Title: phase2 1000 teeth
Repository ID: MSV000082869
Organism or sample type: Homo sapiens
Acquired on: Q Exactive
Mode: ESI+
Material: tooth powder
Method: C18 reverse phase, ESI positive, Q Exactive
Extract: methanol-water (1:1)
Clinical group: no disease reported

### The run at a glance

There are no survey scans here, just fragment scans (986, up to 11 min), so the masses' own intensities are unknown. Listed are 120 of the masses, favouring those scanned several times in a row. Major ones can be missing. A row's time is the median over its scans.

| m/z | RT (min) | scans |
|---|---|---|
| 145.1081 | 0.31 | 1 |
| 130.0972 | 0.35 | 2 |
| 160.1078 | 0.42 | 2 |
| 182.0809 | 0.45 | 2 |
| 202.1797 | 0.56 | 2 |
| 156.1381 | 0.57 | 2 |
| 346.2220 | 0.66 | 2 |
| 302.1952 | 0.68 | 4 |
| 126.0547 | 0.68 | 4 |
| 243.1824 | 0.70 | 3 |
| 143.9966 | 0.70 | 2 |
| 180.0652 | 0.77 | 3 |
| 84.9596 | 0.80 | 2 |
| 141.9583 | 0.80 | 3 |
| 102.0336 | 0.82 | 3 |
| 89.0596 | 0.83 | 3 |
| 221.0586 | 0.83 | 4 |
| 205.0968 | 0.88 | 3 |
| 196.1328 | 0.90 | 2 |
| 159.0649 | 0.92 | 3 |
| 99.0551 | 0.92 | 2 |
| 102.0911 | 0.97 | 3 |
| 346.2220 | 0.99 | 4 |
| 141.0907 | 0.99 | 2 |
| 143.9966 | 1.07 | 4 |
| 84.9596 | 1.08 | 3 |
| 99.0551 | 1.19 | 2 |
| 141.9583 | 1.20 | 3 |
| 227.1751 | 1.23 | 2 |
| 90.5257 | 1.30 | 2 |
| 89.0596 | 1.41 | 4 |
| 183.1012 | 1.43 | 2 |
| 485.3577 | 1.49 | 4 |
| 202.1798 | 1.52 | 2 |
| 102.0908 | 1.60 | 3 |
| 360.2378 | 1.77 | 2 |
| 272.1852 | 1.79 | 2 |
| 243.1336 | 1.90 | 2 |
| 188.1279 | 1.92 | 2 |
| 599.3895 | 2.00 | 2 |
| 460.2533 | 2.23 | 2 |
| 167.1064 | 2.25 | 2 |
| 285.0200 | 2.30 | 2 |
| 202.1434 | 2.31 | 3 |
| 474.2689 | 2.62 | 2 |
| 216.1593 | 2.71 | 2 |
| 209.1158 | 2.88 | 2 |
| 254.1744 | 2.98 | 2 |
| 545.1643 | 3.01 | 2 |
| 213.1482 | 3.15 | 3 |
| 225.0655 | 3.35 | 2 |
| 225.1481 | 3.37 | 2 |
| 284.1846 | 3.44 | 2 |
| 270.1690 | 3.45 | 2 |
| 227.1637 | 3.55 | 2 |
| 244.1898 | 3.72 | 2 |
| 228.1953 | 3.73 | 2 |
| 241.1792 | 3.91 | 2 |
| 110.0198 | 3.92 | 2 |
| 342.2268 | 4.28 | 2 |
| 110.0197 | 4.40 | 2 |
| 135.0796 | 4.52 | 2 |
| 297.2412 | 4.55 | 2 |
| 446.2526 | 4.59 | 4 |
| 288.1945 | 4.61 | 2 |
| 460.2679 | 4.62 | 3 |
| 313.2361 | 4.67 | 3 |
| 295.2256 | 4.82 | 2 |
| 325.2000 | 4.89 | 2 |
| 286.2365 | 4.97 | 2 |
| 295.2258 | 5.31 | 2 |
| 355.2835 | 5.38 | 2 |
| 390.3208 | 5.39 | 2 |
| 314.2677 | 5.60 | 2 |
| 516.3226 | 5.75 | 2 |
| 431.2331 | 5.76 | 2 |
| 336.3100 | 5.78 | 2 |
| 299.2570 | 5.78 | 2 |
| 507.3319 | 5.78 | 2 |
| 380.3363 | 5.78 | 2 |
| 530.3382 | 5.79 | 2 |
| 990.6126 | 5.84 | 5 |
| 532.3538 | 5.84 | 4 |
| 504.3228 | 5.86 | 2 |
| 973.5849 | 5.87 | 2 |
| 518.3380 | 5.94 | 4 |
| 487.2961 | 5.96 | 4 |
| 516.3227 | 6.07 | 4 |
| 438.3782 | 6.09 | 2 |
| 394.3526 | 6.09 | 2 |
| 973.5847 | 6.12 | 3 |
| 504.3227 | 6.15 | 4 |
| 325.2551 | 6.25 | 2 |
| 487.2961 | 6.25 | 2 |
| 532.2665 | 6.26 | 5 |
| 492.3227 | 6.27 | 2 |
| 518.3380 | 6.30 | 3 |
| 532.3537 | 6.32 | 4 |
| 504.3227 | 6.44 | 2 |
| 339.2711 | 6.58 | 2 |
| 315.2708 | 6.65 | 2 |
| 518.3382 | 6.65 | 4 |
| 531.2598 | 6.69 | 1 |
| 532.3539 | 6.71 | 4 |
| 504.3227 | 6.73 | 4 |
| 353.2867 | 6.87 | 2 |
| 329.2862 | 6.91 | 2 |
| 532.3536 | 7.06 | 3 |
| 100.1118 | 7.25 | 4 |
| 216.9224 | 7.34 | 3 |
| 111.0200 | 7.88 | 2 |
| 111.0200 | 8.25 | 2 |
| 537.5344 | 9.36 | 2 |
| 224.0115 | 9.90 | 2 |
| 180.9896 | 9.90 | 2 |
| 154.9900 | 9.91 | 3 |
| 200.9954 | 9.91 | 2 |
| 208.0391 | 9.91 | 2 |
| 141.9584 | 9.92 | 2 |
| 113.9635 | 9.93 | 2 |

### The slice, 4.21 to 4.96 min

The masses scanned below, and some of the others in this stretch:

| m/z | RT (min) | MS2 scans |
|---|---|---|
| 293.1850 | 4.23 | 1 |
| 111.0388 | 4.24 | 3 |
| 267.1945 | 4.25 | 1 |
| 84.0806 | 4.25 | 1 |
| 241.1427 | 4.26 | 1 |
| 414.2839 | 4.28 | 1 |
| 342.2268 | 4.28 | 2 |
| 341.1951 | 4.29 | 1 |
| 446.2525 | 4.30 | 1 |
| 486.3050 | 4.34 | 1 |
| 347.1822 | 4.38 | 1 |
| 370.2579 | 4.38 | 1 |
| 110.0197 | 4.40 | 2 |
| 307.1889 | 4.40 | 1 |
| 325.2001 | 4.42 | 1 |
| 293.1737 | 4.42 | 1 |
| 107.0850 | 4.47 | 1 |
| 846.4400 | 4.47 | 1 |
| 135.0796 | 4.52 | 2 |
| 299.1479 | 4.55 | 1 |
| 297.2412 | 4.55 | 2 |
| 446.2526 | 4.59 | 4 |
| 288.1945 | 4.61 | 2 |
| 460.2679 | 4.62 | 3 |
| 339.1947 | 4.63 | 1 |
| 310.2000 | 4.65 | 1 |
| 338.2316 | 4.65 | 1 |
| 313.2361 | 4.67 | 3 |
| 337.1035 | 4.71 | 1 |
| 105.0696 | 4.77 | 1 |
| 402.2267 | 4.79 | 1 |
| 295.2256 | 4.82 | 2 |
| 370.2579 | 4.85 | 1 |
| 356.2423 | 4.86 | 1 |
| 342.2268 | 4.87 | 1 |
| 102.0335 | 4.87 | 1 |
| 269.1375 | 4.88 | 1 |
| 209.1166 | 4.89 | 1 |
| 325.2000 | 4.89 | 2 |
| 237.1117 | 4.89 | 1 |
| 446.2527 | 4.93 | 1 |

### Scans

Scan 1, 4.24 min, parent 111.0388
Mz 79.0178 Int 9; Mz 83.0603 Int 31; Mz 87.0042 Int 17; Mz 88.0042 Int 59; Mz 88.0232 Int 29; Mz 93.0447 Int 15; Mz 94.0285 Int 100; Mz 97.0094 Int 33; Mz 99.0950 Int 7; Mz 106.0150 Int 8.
No confident formula. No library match.

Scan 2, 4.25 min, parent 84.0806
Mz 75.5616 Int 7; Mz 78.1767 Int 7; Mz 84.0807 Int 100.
The ion is C5H10N+. This scan alone may not settle the call.

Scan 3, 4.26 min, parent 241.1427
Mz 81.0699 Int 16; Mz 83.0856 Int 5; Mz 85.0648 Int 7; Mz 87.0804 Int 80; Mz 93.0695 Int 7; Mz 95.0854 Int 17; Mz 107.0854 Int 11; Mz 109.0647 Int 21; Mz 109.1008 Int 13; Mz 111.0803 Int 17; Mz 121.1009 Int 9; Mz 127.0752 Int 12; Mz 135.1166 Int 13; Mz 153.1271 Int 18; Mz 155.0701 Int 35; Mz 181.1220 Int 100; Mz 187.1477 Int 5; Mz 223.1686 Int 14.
Ion formula probably C13H21O4+.
Structure candidates for C13H20O4 [M+H]+, most likely first:
3,3-dimethyl-1,5-dioxacyclotridec-9-ene-6,13-dione, CC1(C)COC(=O)CCC=CCCC(=O)OC1 0.10
5,5-dimethyl-3,7-dioxabicyclo[7.2.2]tridecane-2,8-dione, CC1(C)COC(=O)C2CCC(CC2)C(=O)OC1 0.04
none of these 0.86
Peak formulas, by exact mass:
m/z 181.1220 C11H17O2+ (loss of C2H4O2)
m/z 155.0701 C8H11O3+ (loss of C5H10O)
m/z 153.1271 C10H17O+ (loss of C3H4O3)
m/z 135.1166 C10H15+
m/z 127.0752 C7H11O2+
m/z 121.1009 C9H13+
m/z 111.0803 C7H11O+
m/z 109.1008 C8H13+
m/z 109.0647 C7H9O+
m/z 107.0854 C8H11+
m/z 95.0854 C7H11+
m/z 93.0695 C7H9+
m/z 87.0804 C5H11O+
m/z 85.0648 C5H9O+
m/z 83.0856 C6H11+
m/z 81.0699 C6H9+

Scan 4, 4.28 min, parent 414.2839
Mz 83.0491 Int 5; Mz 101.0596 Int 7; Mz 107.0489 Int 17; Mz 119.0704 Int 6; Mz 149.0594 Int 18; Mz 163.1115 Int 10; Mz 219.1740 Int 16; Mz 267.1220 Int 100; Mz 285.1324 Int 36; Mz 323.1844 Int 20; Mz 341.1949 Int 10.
The ion is C22H40NO6+. Much of the strong signal is not assigned to this ion.

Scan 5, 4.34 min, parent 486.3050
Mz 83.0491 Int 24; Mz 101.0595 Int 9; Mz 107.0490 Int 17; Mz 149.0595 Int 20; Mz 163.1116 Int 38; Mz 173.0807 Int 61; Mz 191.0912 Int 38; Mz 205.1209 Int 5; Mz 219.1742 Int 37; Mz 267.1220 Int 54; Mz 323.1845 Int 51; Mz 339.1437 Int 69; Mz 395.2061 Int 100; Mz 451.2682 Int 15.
C25H44NO8+; most likely C25H40O8 as [M+NH4]+. No structure assigned.
Peak formulas, by exact mass:
m/z 451.2682 C25H39O7+ (loss of H2O + NH3)
m/z 323.1845 C18H27O5+
m/z 267.1220 C14H19O5+
m/z 219.1742 C15H23O+
m/z 191.0912 C8H15O5+
m/z 173.0807 C8H13O4+
m/z 163.1116 C11H15O+
m/z 149.0595 C9H9O2+
m/z 107.0490 C7H7O+
m/z 101.0595 C5H9O2+
m/z 83.0491 C5H7O+

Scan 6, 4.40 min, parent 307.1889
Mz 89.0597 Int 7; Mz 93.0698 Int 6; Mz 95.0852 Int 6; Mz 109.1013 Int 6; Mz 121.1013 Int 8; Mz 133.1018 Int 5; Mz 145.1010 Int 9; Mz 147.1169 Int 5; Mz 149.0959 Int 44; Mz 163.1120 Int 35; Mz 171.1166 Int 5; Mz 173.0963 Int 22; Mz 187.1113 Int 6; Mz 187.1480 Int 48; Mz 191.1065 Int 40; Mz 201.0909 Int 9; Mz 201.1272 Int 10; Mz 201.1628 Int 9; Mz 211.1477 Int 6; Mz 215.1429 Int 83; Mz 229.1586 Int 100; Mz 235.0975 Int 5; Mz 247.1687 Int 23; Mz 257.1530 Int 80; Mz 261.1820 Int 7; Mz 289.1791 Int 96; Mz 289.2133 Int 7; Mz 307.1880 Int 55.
The ion is C18H27O4+.
Peak formulas, by exact mass:
m/z 307.1880 C18H27O4+ (precursor)
m/z 289.1791 C18H25O3+ (loss of H2O)
m/z 257.1530 C17H21O2+
m/z 247.1687 C16H23O2+ (loss of C2H4O2)
m/z 229.1586 C16H21O+ (loss of C2H6O3)
m/z 215.1429 C15H19O+ (loss of C3H8O3)
m/z 211.1477 C16H19+
m/z 201.1628 C15H21+
m/z 201.1272 C14H17O+
m/z 191.1065 C12H15O2+
m/z 187.1480 C14H19+
m/z 187.1113 C13H15O+
m/z 173.0963 C12H13O+
m/z 171.1166 C13H15+
m/z 163.1120 C11H15O+
m/z 149.0959 C10H13O+
m/z 147.1169 C11H15+
m/z 145.1010 C11H13+
m/z 133.1018 C10H13+
m/z 121.1013 C9H13+
m/z 109.1013 C8H13+
m/z 95.0852 C7H11+
m/z 93.0698 C7H9+

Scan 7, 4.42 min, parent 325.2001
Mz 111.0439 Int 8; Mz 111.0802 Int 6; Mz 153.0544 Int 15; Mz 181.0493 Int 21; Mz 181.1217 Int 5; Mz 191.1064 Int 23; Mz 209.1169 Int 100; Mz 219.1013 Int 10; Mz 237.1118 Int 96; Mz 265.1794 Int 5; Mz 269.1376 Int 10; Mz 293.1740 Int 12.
C18H29O5+; most likely C18H28O5 as [M+H]+. No structure assigned.
Peak formulas, by exact mass:
m/z 293.1740 C17H25O4+ (loss of CH4O)
m/z 269.1376 C14H21O5+ (loss of C4H8)
m/z 265.1794 C16H25O3+ (loss of C2H4O2)
m/z 237.1118 C13H17O4+ (loss of C5H12O)
m/z 209.1169 C12H17O3+
m/z 191.1064 C12H15O2+
m/z 181.1217 C11H17O2+
m/z 181.0493 C9H9O4+
m/z 153.0544 C8H9O3+
m/z 111.0802 C7H11O+
m/z 111.0439 C6H7O2+

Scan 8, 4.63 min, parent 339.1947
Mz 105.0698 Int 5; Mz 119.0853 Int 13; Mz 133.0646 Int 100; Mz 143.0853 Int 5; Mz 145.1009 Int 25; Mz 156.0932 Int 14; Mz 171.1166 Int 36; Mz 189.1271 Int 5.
The ion is C22H27O3+.
Peak formulas, by exact mass:
m/z 189.1271 C13H17O+
m/z 171.1166 C13H15+
m/z 156.0932 C12H12+•
m/z 145.1009 C11H13+
m/z 143.0853 C11H11+
m/z 133.0646 C9H9O+
m/z 119.0853 C9H11+
m/z 105.0698 C8H9+

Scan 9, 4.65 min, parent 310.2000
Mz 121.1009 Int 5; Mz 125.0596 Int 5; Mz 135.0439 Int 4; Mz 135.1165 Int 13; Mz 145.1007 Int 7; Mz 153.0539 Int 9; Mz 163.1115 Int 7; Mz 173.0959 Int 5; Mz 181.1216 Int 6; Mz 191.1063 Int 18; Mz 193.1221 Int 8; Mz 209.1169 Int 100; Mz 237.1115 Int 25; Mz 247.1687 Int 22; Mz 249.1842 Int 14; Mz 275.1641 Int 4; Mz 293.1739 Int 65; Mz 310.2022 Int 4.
C17H28NO4+; most likely C17H24O4 as [M+NH4]+. No structure assigned.
Peak formulas, by exact mass:
m/z 310.2022 C17H28NO4+ (precursor)
m/z 293.1739 C17H25O4+ (loss of NH3)
m/z 275.1641 C17H23O3+ (loss of H2O + NH3)
m/z 249.1842 C16H25O2+ (loss of CH3NO2)
m/z 247.1687 C16H23O2+ (loss of CH5NO2)
m/z 237.1115 C13H17O4+ (loss of C4H11N)
m/z 209.1169 C12H17O3+
m/z 193.1221 C12H17O2+
m/z 191.1063 C12H15O2+
m/z 181.1216 C11H17O2+
m/z 163.1115 C11H15O+
m/z 153.0539 C8H9O3+
m/z 145.1007 C11H13+
m/z 135.1165 C10H15+
m/z 135.0439 C8H7O2+
m/z 125.0596 C7H9O2+
m/z 121.1009 C9H13+

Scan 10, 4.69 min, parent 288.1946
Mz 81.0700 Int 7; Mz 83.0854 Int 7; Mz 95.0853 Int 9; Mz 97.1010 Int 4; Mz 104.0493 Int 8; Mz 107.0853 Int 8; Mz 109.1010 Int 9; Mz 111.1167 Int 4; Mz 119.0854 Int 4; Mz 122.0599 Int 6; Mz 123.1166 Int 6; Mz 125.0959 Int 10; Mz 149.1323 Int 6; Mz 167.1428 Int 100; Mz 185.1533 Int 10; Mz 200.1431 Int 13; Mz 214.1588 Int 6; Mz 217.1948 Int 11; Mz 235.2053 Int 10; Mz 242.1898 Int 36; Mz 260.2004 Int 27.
The ion is C18H26NO2+.
Peak formulas, by exact mass:
m/z 260.2004 C17H26NO+ (loss of CO)
m/z 242.1898 C17H24N+ (loss of CH2O2)
m/z 217.1948 C16H25+ (loss of C2HNO2)
m/z 214.1588 C15H20N+ (loss of C3H6O2)
m/z 200.1431 C14H18N+ (loss of C4H8O2)
m/z 185.1533 C11H21O2+
m/z 167.1428 C11H19O+
m/z 149.1323 C11H17+
m/z 125.0959 C8H13O+
m/z 123.1166 C9H15+
m/z 122.0599 C7H8NO+
m/z 119.0854 C9H11+
m/z 111.1167 C8H15+
m/z 109.1010 C8H13+
m/z 107.0853 C8H11+
m/z 104.0493 C7H6N+
m/z 97.1010 C7H13+
m/z 95.0853 C7H11+
m/z 83.0854 C6H11+
m/z 81.0700 C6H9+

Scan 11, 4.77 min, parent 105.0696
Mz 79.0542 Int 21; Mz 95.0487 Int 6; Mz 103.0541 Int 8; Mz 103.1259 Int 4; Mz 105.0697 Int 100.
The ion is C8H9+.
Peak formulas, by exact mass:
m/z 105.0697 C8H9+ (precursor)
m/z 79.0542 C6H7+ (loss of C2H2)

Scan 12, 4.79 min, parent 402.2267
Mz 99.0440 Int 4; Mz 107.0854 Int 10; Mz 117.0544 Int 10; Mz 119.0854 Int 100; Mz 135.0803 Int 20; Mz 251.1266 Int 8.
The ion is C23H32NO5+.
Peak formulas, by exact mass:
m/z 251.1266 C14H19O4+
m/z 135.0803 C9H11O+
m/z 119.0854 C9H11+
m/z 117.0544 C5H9O3+
m/z 107.0854 C8H11+
m/z 99.0440 C5H7O2+

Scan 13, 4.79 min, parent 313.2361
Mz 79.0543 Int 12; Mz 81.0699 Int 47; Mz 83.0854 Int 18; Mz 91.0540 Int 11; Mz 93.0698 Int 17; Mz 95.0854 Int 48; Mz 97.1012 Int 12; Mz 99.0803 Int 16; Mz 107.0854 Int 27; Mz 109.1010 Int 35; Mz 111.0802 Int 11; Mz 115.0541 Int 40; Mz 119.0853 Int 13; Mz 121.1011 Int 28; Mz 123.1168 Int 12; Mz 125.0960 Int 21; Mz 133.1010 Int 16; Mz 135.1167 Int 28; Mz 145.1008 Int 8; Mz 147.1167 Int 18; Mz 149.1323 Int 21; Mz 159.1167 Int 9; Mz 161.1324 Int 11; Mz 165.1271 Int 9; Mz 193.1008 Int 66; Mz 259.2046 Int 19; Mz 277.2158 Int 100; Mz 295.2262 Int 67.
The ion is C18H33O4+.
Peak formulas, by exact mass:
m/z 295.2262 C18H31O3+ (loss of H2O)
m/z 277.2158 C18H29O2+ (loss of 2 H2O)
m/z 259.2046 C18H27O+ (loss of 3 H2O)
m/z 165.1271 C11H17O+
m/z 161.1324 C12H17+
m/z 159.1167 C12H15+
m/z 149.1323 C11H17+
m/z 147.1167 C11H15+
m/z 145.1008 C11H13+
m/z 135.1167 C10H15+
m/z 133.1010 C10H13+
m/z 125.0960 C8H13O+
m/z 123.1168 C9H15+
m/z 121.1011 C9H13+
m/z 119.0853 C9H11+
m/z 115.0541 C9H7+
m/z 111.0802 C7H11O+
m/z 109.1010 C8H13+
m/z 107.0854 C8H11+
m/z 99.0803 C6H11O+
m/z 97.1012 C7H13+
m/z 95.0854 C7H11+
m/z 93.0698 C7H9+
m/z 91.0540 C7H7+
m/z 83.0854 C6H11+
m/z 81.0699 C6H9+
m/z 79.0543 C6H7+

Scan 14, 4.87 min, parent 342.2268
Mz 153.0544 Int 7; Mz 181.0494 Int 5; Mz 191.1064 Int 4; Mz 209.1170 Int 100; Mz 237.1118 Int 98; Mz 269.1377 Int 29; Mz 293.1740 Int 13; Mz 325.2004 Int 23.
C18H32NO5+; most likely C18H28O5 as [M+NH4]+. No structure assigned.
Peak formulas, by exact mass:
m/z 325.2004 C18H29O5+ (loss of NH3)
m/z 293.1740 C17H25O4+
m/z 269.1377 C14H21O5+ (loss of C4H11N)
m/z 209.1170 C12H17O3+
m/z 181.0494 C9H9O4+
m/z 153.0544 C8H9O3+

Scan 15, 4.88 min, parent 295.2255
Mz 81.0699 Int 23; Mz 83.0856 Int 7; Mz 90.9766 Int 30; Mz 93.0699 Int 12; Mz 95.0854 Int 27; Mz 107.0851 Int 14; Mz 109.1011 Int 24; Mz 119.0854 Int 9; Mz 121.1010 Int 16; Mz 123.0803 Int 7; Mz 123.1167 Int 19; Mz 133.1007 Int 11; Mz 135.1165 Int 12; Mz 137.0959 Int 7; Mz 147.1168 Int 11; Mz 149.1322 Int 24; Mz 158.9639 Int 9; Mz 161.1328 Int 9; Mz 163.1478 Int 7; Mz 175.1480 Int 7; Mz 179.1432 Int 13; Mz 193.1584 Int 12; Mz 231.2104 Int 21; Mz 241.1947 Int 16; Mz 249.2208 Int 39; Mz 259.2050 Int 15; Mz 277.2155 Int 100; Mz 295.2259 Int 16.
C18H31O3+; most likely C18H30O3 as [M+H]+. No structure assigned.
Structure candidates for C18H30O3 [M+H]+, most likely first:
13-(3-oxocyclopenten-1-yl)tridecanoic acid, O=C(O)CCCCCCCCCCCCC1=CC(=O)CC1 0.08
CCCCCC1=C(CCCCCCCC(=O)O)CCC1=O (in silico) 0.04
8-((1R,5S)-2-oxo-5-pentylcyclopent-3-en-1-yl)octanoic acid, CCCCCC1C=CC(=O)C1CCCCCCCC(=O)O 0.04
none of these 0.84
Peak formulas, by exact mass:
m/z 295.2259 C18H31O3+ (precursor)
m/z 277.2155 C18H29O2+ (loss of H2O)
m/z 259.2050 C18H27O+ (loss of 2 H2O)
m/z 249.2208 C17H29O+ (loss of CH2O2)
m/z 241.1947 C18H25+ (loss of 3 H2O)
m/z 231.2104 C17H27+ (loss of CH2O2 + H2O)
m/z 193.1584 C13H21O+
m/z 179.1432 C12H19O+
m/z 175.1480 C13H19+
m/z 163.1478 C12H19+
m/z 161.1328 C12H17+
m/z 149.1322 C11H17+
m/z 147.1168 C11H15+
m/z 137.0959 C9H13O+
m/z 135.1165 C10H15+
m/z 133.1007 C10H13+
m/z 123.1167 C9H15+
m/z 123.0803 C8H11O+
m/z 121.1010 C9H13+
m/z 119.0854 C9H11+
m/z 109.1011 C8H13+
m/z 107.0851 C8H11+
m/z 95.0854 C7H11+
m/z 93.0699 C7H9+
m/z 83.0856 C6H11+
m/z 81.0699 C6H9+

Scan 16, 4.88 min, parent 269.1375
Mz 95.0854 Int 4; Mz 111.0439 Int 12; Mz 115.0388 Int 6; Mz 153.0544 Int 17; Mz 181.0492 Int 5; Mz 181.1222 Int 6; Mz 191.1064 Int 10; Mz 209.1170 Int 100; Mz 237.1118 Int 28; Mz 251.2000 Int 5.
The ion is C14H21O5+.
Peak formulas, by exact mass:
m/z 237.1118 C13H17O4+ (loss of CH4O)
m/z 209.1170 C12H17O3+ (loss of C2H4O2)
m/z 191.1064 C12H15O2+ (loss of C2H6O3)
m/z 181.1222 C11H17O2+ (loss of C3H4O3)
m/z 181.0492 C9H9O4+ (loss of C5H12O)
m/z 153.0544 C8H9O3+
m/z 115.0388 C5H7O3+
m/z 111.0439 C6H7O2+
m/z 95.0854 C7H11+

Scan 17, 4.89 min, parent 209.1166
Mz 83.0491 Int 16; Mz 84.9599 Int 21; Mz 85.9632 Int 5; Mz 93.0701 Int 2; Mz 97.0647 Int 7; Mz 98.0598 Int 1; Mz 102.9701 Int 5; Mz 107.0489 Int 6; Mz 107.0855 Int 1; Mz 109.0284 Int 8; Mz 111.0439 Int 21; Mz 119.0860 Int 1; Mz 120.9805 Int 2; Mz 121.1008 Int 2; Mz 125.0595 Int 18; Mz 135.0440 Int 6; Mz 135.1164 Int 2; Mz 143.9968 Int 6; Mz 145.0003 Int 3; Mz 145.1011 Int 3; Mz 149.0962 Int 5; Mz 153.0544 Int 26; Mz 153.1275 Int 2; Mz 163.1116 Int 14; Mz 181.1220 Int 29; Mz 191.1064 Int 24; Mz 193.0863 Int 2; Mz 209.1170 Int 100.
The ion is C12H17O3+.
Peak formulas, by exact mass:
m/z 209.1170 C12H17O3+ (precursor)
m/z 193.0863 C11H13O3+ (loss of CH4)
m/z 191.1064 C12H15O2+ (loss of H2O)
m/z 181.1220 C11H17O2+ (loss of CO)
m/z 163.1116 C11H15O+ (loss of CH2O2)
m/z 153.1275 C10H17O+ (loss of C2O2)
m/z 153.0544 C8H9O3+ (loss of C4H8)
m/z 149.0962 C10H13O+ (loss of C2H4O2)
m/z 145.1011 C11H13+ (loss of CH2O2 + H2O)
m/z 135.1164 C10H15+ (loss of C2H2O3)
m/z 135.0440 C8H7O2+ (loss of C4H10O)
m/z 125.0595 C7H9O2+ (loss of C5H8O)
m/z 121.1008 C9H13+ (loss of C3H4O3)
m/z 119.0860 C9H11+ (loss of C3H6O3)
m/z 111.0439 C6H7O2+ (loss of C6H10O)
m/z 109.0284 C6H5O2+
m/z 107.0855 C8H11+
m/z 107.0489 C7H7O+
m/z 97.0647 C6H9O+
m/z 93.0701 C7H9+
m/z 83.0491 C5H7O+

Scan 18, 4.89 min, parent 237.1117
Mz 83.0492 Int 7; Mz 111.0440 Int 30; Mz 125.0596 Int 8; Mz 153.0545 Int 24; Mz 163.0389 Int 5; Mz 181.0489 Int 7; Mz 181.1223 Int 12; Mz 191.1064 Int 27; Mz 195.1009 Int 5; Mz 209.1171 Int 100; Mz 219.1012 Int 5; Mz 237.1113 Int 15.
The ion is C13H17O4+.
Peak formulas, by exact mass:
m/z 237.1113 C13H17O4+ (precursor)
m/z 219.1012 C13H15O3+ (loss of H2O)
m/z 209.1171 C12H17O3+ (loss of CO)
m/z 195.1009 C11H15O3+ (loss of C2H2O)
m/z 191.1064 C12H15O2+ (loss of CH2O2)
m/z 181.1223 C11H17O2+ (loss of C2O2)
m/z 181.0489 C9H9O4+ (loss of C4H8)
m/z 163.0389 C9H7O3+ (loss of C4H10O)
m/z 153.0545 C8H9O3+ (loss of C5H8O)
m/z 125.0596 C7H9O2+
m/z 111.0440 C6H7O2+
m/z 83.0492 C5H7O+

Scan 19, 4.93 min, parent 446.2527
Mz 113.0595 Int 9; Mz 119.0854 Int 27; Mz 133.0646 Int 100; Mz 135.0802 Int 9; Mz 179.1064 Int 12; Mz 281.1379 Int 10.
The ion is C25H36NO6+.
Peak formulas, by exact mass:
m/z 281.1379 C15H21O5+
m/z 179.1064 C11H15O2+
m/z 135.0802 C9H11O+
m/z 133.0646 C9H9O+
m/z 119.0854 C9H11+
m/z 113.0595 C6H9O2+

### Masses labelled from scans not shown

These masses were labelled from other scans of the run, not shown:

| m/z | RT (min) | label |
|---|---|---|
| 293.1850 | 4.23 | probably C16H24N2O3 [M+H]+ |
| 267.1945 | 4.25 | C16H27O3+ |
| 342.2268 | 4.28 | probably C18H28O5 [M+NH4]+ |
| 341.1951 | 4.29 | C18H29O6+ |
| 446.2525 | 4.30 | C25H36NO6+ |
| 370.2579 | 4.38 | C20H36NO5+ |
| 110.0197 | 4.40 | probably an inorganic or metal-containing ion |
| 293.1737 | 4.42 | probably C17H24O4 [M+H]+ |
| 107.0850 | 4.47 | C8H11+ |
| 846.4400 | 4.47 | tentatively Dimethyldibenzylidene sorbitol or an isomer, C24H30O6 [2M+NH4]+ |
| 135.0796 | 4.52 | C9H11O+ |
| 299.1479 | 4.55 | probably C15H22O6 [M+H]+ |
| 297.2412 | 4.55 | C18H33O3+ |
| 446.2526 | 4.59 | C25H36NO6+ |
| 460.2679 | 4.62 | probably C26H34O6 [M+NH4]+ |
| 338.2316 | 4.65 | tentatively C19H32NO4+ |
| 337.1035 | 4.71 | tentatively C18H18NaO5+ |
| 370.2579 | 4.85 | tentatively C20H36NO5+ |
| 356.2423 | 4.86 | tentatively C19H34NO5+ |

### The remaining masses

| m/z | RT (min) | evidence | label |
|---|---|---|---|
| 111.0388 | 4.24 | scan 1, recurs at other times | not assigned (perhaps background, or a peak's tail) |
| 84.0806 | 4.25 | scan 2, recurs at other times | probably C5H10N+ (perhaps background, or a peak's tail) |
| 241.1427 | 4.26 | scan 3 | tentatively C13H21O4+ |
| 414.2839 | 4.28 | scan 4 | probably C22H40NO6+ (the spectrum may be mixed) |
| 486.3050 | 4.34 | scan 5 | probably C25H40O8 [M+NH4]+ |
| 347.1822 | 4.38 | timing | probably [M+Na]+ of the molecule that gives 325.2001 (C18H28O5) |
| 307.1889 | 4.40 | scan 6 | C18H27O4+ |
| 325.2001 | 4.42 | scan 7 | probably C18H28O5 [M+H]+ |
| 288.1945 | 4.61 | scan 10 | C18H26NO2+ |
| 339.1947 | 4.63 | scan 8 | C22H27O3+ |
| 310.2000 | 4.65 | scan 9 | probably C17H24O4 [M+NH4]+ |
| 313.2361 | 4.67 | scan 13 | C18H33O4+ |
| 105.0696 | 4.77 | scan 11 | C8H9+ |
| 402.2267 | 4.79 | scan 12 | C23H32NO5+ |
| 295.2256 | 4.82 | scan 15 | probably C18H30O3 [M+H]+ |
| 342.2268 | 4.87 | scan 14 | probably C18H28O5 [M+NH4]+ |
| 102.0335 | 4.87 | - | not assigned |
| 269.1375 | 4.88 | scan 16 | C14H21O5+ |
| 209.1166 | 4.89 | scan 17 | C12H17O3+ |
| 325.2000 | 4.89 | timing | probably [M+H]+ of the molecule that gives 342.2268 (C18H28O5) |
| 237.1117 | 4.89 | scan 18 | C13H17O4+ |
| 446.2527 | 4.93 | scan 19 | C25H36NO6+ |

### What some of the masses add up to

- At 4.42 min, 2 masses probably come from one molecule, C18H28O5: 325.2001 [M+H]+ and 347.1822 [M+Na]+.
- At 4.87 min, 2 masses probably come from one molecule, C18H28O5: 342.2268 [M+NH4]+ and 325.2000 [M+H]+.